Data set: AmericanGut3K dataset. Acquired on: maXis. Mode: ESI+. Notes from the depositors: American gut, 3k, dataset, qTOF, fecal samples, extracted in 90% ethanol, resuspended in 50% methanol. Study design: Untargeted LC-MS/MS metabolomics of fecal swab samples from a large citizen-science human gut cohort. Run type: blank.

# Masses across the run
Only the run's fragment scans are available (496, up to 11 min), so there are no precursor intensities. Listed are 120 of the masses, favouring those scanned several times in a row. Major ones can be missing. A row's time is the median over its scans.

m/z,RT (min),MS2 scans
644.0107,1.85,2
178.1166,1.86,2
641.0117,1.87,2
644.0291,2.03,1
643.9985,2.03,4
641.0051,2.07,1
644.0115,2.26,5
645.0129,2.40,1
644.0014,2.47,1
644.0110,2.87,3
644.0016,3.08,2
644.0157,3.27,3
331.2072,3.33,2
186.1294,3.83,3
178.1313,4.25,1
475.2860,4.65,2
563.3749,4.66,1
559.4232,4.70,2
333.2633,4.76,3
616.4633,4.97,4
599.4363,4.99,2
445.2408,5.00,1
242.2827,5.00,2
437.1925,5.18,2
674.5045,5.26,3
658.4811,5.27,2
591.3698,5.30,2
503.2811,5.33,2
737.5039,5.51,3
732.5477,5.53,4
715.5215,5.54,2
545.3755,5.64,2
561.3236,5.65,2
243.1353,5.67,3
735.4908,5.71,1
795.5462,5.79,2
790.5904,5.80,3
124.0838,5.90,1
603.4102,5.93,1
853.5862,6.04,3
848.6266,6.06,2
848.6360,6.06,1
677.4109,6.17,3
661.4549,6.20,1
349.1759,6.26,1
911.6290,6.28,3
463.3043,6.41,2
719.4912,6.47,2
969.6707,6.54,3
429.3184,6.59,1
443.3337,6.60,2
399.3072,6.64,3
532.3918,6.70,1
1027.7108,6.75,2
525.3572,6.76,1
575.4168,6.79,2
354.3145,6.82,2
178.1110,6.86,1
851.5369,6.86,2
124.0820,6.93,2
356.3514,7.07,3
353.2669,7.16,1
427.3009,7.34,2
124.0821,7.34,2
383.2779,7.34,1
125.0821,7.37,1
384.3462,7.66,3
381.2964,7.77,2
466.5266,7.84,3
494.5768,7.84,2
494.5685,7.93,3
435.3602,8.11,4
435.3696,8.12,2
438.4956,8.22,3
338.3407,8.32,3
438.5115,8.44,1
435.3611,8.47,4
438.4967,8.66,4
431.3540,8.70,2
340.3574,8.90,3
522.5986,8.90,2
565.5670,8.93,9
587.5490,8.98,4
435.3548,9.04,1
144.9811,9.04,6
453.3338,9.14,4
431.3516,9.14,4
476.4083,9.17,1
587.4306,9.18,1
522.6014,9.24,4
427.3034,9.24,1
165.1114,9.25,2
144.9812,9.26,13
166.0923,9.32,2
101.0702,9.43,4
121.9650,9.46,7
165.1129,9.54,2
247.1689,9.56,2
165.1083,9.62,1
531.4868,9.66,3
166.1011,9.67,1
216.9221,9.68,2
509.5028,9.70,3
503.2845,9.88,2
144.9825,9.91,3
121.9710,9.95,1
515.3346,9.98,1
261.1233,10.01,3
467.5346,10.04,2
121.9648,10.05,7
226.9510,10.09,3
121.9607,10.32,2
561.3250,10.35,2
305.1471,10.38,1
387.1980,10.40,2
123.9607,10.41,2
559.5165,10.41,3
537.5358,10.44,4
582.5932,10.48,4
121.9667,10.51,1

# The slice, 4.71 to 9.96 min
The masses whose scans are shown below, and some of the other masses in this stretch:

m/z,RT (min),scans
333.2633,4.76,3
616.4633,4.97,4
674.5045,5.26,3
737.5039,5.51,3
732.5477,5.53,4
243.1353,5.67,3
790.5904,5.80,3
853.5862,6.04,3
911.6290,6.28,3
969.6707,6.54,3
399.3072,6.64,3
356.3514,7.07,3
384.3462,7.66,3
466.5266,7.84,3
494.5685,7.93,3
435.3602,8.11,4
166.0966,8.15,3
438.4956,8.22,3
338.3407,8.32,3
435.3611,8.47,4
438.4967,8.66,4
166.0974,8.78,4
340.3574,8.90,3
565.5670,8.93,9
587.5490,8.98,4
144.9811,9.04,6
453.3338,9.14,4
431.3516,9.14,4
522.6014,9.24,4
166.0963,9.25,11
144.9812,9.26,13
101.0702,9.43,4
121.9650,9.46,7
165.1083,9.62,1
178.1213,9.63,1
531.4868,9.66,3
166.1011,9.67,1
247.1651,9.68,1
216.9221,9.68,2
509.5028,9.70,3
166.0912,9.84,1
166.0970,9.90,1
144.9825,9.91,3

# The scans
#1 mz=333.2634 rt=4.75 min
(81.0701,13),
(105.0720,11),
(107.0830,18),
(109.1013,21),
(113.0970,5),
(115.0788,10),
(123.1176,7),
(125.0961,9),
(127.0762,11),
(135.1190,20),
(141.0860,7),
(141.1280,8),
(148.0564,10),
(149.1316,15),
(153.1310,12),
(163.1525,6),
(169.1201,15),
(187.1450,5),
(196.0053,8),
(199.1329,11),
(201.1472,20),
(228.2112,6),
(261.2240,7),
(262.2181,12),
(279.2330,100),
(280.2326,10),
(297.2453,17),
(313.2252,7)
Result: Ion C18H37O5+, likely [M+H]+ of C18H36O5; structure open. Class: Fatty Acyls.
Peak assignments: 81.0701: C6H9+; 109.1013: C8H13+; 123.1176: C9H15+; 125.0961: C8H13O+; 141.1280: C9H17O+; 149.1316: C11H17+; 201.1472: C11H21O3+; 279.2330: C18H31O2+ (3 H2O lost)
Possible structures for C18H36O5 [M+H]+ (probability): Isophloionolic acid, O=C(O)CCCCCCCC(O)C(O)CCCCCCCCO 12%; 9,10,13-trihydroxystearic acid, CCCCCC(O)CCC(O)C(O)CCCCCCCC(=O)O 8%; 9,10,14-trihydroxyoctadecanoic acid, CCCCC(O)CCCC(O)C(O)CCCCCCCC(=O)O 3%; other 77%

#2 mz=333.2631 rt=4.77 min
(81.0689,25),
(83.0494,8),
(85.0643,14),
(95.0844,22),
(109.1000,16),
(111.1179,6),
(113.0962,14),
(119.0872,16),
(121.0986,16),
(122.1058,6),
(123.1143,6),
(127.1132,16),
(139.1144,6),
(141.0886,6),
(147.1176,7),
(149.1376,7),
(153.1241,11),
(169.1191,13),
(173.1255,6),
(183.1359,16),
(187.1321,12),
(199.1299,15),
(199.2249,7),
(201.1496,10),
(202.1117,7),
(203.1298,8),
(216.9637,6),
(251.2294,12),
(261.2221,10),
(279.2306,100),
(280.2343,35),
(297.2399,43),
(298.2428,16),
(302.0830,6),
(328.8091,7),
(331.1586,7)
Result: Ion C18H37O5+, likely [M+H]+ of C18H36O5; structure open.
Peak assignments: 81.0689: C6H9+; 83.0494: C5H7O+; 85.0643: C5H9O+; 95.0844: C7H11+; 109.1000: C8H13+; 113.0962: C7H13O+; 187.1321: C10H19O3+; 261.2221: C18H29O+; 279.2306: C18H31O2+ (3 H2O lost); 297.2399: C18H33O3+ (2 H2O lost)
Possible structures for C18H36O5 [M+H]+ (probability): 10,11,12-trihydroxyoctadecanoic acid, CCCCCCC(O)C(O)C(O)CCCCCCCCC(=O)O 9%; 9,11,12-trihydroxyoctadecanoic acid, CCCCCCC(O)C(O)CC(O)CCCCCCCC(=O)O 4%; 9,10,12-trihydroxyoctadecanoic acid, CCCCCCC(O)CC(O)C(O)CCCCCCCC(=O)O 4%; Isophloionolic acid, O=C(O)CCCCCCCC(O)C(O)CCCCCCCCO 3%; other 80%

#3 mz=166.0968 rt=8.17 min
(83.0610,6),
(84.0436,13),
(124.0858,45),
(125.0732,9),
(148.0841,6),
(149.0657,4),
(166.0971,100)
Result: Ion C8H12N3O+, likely [M+H]+ of C8H11N3O; structure open. Class: Organonitrogen compounds.
Peak assignments: 83.0610: C4H7N2+ (C4H5NO lost); 84.0436: C4H6NO+ (C4H6N2 lost); 124.0858: C6H10N3+ (C2H2O lost); 166.0971: C8H12N3O+ (precursor)
Possible structures for C8H11N3O [M+H]+ (probability): N-(4,6-dimethylpyrimidin-2-yl)acetamide, CC(=O)Nc1nc(C)cc(C)n1 5%; N-(2,5-dimethylpyrimidin-4-yl)acetamide, CC(=O)Nc1nc(C)ncc1C (in silico) 5%; other 90%

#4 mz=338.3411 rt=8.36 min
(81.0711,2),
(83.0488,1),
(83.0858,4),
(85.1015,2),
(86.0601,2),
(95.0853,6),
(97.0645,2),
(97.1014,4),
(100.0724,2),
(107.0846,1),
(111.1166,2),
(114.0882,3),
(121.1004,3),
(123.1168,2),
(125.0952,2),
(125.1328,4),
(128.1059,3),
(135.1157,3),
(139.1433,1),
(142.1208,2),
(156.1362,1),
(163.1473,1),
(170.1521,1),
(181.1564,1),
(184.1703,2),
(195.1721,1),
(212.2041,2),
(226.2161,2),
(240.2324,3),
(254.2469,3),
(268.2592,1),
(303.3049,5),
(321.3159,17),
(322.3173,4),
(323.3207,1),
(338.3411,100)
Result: Ion C22H44NO+, likely [M+H]+ of C22H43NO; structure open.
Peak assignments: 83.0488: C5H7O+; 83.0858: C6H11+; 85.1015: C6H13+; 86.0601: C4H8NO+; 95.0853: C7H11+; 97.0645: C6H9O+; 97.1014: C7H13+; 107.0846: C8H11+; 111.1166: C8H15+; 121.1004: C9H13+; 123.1168: C9H15+; 125.0952: C8H13O+; 125.1328: C9H17+; 128.1059: C7H14NO+; 135.1157: C10H15+; 163.1473: C12H19+; 184.1703: C11H22NO+; 226.2161: C14H28NO+; 240.2324: C15H30NO+ (C7H14 lost); 254.2469: C16H32NO+ (C6H12 lost); 303.3049: C22H39+ (H2O + NH3 lost); 321.3159: C22H41O+ (NH3 lost); 338.3411: C22H44NO+ (precursor)

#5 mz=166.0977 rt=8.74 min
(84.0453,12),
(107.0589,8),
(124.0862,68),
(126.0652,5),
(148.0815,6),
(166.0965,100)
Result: Ion C8H12N3O+, likely [M+H]+ of C8H11N3O; structure open.
Peak assignments: 124.0862: C6H10N3+ (C2H2O lost); 126.0652: C5H8N3O+ (C3H4 lost); 166.0965: C8H12N3O+ (precursor)
Possible structures for C8H11N3O [M+H]+ (probability): CC(=O)Nc1ccc(C)c(N)n1 (in silico) 10%; CC(=O)Nc1cc(C)cc(N)n1 (in silico) 4%; CC(=O)Nc1nc(N)ccc1C (in silico) 4%; other 82%

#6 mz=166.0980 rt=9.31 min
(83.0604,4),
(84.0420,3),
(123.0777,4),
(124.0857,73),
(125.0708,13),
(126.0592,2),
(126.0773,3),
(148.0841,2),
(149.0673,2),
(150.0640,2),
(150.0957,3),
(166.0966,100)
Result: Ion C8H12N3O+, likely [M+H]+ of C8H11N3O; structure open. Class: Organonitrogen compounds.
Peak assignments: 83.0604: C4H7N2+ (C4H5NO lost); 124.0857: C6H10N3+ (C2H2O lost); 125.0708: C6H9N2O+ (C2H3N lost); 166.0966: C8H12N3O+ (precursor)
Possible structures for C8H11N3O [M+H]+ (probability): N-(4,6-dimethylpyrimidin-2-yl)acetamide, CC(=O)Nc1nc(C)cc(C)n1 5%; N-(2,5-dimethylpyrimidin-4-yl)acetamide, CC(=O)Nc1nc(C)ncc1C (in silico) 5%; other 90%

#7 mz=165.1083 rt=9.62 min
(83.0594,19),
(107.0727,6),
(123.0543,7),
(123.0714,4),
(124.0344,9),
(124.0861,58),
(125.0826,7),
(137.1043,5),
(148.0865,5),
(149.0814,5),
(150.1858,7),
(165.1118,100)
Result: Low-mass fragments fit 83.0594 C4H7N2+.

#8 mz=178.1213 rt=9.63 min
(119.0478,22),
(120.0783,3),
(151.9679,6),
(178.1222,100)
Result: Composition C11H16NO+; not identified further. This scan alone may not settle the call.

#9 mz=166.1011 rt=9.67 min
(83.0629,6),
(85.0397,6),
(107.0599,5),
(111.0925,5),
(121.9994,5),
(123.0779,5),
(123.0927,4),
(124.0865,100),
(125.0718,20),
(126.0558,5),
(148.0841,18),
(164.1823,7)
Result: Unassigned.

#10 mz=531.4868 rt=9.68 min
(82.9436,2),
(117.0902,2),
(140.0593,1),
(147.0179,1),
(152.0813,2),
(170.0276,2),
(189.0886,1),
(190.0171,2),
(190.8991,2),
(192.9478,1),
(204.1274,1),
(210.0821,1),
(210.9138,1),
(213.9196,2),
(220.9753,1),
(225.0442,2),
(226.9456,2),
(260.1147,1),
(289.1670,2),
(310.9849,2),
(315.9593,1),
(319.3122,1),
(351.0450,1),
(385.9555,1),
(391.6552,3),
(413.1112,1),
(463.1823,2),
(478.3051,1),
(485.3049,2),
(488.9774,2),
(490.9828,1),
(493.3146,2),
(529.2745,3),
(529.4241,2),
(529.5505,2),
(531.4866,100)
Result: Tentative composition C32H64N2NaO2+. This ion alone may not settle the call.

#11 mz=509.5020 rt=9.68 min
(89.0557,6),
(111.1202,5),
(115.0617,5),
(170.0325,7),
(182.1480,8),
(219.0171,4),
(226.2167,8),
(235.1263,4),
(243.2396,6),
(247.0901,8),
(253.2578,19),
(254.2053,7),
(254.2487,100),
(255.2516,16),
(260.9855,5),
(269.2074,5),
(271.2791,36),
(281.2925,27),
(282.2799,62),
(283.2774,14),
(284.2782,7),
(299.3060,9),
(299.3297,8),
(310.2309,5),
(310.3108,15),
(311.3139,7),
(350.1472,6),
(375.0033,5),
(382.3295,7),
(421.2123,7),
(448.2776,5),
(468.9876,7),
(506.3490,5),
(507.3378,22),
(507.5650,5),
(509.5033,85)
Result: Tentative composition C32H65N2O2+. This scan alone may not settle the call.
Peak assignments: 226.2167: C14H28NO+; 254.2487: C16H32NO+; 282.2799: C18H36NO+; 299.3060: C18H39N2O+; 299.3297: C20H43O+; 310.3108: C20H40NO+; 509.5033: C32H65N2O2+ (precursor)
Possible structures for C32H64N2O2 [M+H]+ (probability): N-[2-(tetradecanoylamino)ethyl]hexadecanamide, CCCCCCCCCCCCCCCC(=O)NCCNC(=O)CCCCCCCCCCCCC 9%; N-[4-(tetradecanoylamino)butyl]tetradecanamide, CCCCCCCCCCCCCC(=O)NCCCCNC(=O)CCCCCCCCCCCCC 3%; other 88%

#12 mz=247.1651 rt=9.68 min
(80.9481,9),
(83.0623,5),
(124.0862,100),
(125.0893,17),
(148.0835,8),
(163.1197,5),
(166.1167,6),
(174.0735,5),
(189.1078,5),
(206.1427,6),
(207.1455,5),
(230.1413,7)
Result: Composition C12H19N6+; not identified further. This scan alone may not settle the call.
Peak assignments: 124.0862: C6H10N3+

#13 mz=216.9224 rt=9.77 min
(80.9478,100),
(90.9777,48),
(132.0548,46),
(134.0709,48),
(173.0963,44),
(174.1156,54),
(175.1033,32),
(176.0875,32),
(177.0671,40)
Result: Tentative composition C5H4Cl3O3+. This scan alone may not settle the call.

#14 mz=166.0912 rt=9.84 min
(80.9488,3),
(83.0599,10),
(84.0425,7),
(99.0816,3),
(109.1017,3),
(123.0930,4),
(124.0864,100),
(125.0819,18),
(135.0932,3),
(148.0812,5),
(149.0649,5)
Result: No annotation.

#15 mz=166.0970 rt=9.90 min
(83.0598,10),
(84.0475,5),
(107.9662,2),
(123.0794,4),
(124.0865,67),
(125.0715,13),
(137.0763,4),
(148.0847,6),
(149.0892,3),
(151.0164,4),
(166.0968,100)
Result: Ion C8H12N3O+, likely [M+H]+ of C8H11N3O; structure open.
Peak assignments: 83.0598: C4H7N2+ (C4H5NO lost); 124.0865: C6H10N3+ (C2H2O lost); 125.0715: C6H9N2O+ (C2H3N lost); 166.0968: C8H12N3O+ (precursor)
Possible structures for C8H11N3O [M+H]+ (probability): N-(4,6-dimethylpyrimidin-2-yl)acetamide, CC(=O)Nc1nc(C)cc(C)n1 5%; N-(2,5-dimethylpyrimidin-4-yl)acetamide, CC(=O)Nc1nc(C)ncc1C (in silico) 5%; other 90%

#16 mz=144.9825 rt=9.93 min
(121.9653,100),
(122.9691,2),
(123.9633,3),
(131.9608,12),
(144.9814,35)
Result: Likely inorganic or metal-containing ion.

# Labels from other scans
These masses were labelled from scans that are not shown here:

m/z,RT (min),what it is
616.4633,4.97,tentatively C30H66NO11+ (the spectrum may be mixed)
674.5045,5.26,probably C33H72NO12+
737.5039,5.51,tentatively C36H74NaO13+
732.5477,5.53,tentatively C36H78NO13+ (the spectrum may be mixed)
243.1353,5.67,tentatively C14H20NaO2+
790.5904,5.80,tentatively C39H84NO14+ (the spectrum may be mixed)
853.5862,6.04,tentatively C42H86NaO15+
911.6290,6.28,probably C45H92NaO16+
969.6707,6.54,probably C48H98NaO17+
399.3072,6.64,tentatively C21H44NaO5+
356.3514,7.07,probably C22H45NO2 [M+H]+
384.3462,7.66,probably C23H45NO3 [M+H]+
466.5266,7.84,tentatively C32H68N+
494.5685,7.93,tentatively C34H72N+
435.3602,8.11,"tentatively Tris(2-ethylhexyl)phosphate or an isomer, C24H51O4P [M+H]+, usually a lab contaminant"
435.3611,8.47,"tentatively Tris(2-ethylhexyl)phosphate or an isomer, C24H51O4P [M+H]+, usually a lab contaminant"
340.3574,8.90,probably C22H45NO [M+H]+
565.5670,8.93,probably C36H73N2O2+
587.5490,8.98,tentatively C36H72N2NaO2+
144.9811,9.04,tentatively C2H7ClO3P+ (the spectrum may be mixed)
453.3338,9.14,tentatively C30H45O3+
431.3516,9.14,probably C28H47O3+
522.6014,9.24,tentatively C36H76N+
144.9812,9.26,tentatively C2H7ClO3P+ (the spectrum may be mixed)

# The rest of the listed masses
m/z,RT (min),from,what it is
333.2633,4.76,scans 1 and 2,probably C18H36O5 [M+H]+
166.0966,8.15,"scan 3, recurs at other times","probably C8H11N3O [M+H]+ (perhaps background, or a peak's tail)"
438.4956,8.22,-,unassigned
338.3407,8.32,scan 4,probably C22H43NO [M+H]+
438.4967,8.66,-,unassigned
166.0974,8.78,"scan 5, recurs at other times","probably C8H11N3O [M+H]+ (perhaps background, or a peak's tail)"
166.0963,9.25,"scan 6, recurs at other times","probably C8H11N3O [M+H]+ (perhaps background, or a peak's tail)"
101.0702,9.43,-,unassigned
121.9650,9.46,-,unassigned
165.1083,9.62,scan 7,unassigned
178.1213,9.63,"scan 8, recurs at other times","probably C11H16NO+ (perhaps background, or a peak's tail)"
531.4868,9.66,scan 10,tentatively C32H64N2NaO2+
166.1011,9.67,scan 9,unassigned
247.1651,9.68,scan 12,probably C12H19N6+
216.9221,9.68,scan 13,tentatively C5H4Cl3O3+
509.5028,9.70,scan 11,tentatively C32H65N2O2+
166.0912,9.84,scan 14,unassigned
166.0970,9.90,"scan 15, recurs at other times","probably C8H11N3O [M+H]+ (perhaps background, or a peak's tail)"
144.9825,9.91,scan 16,probably an inorganic or metal-containing ion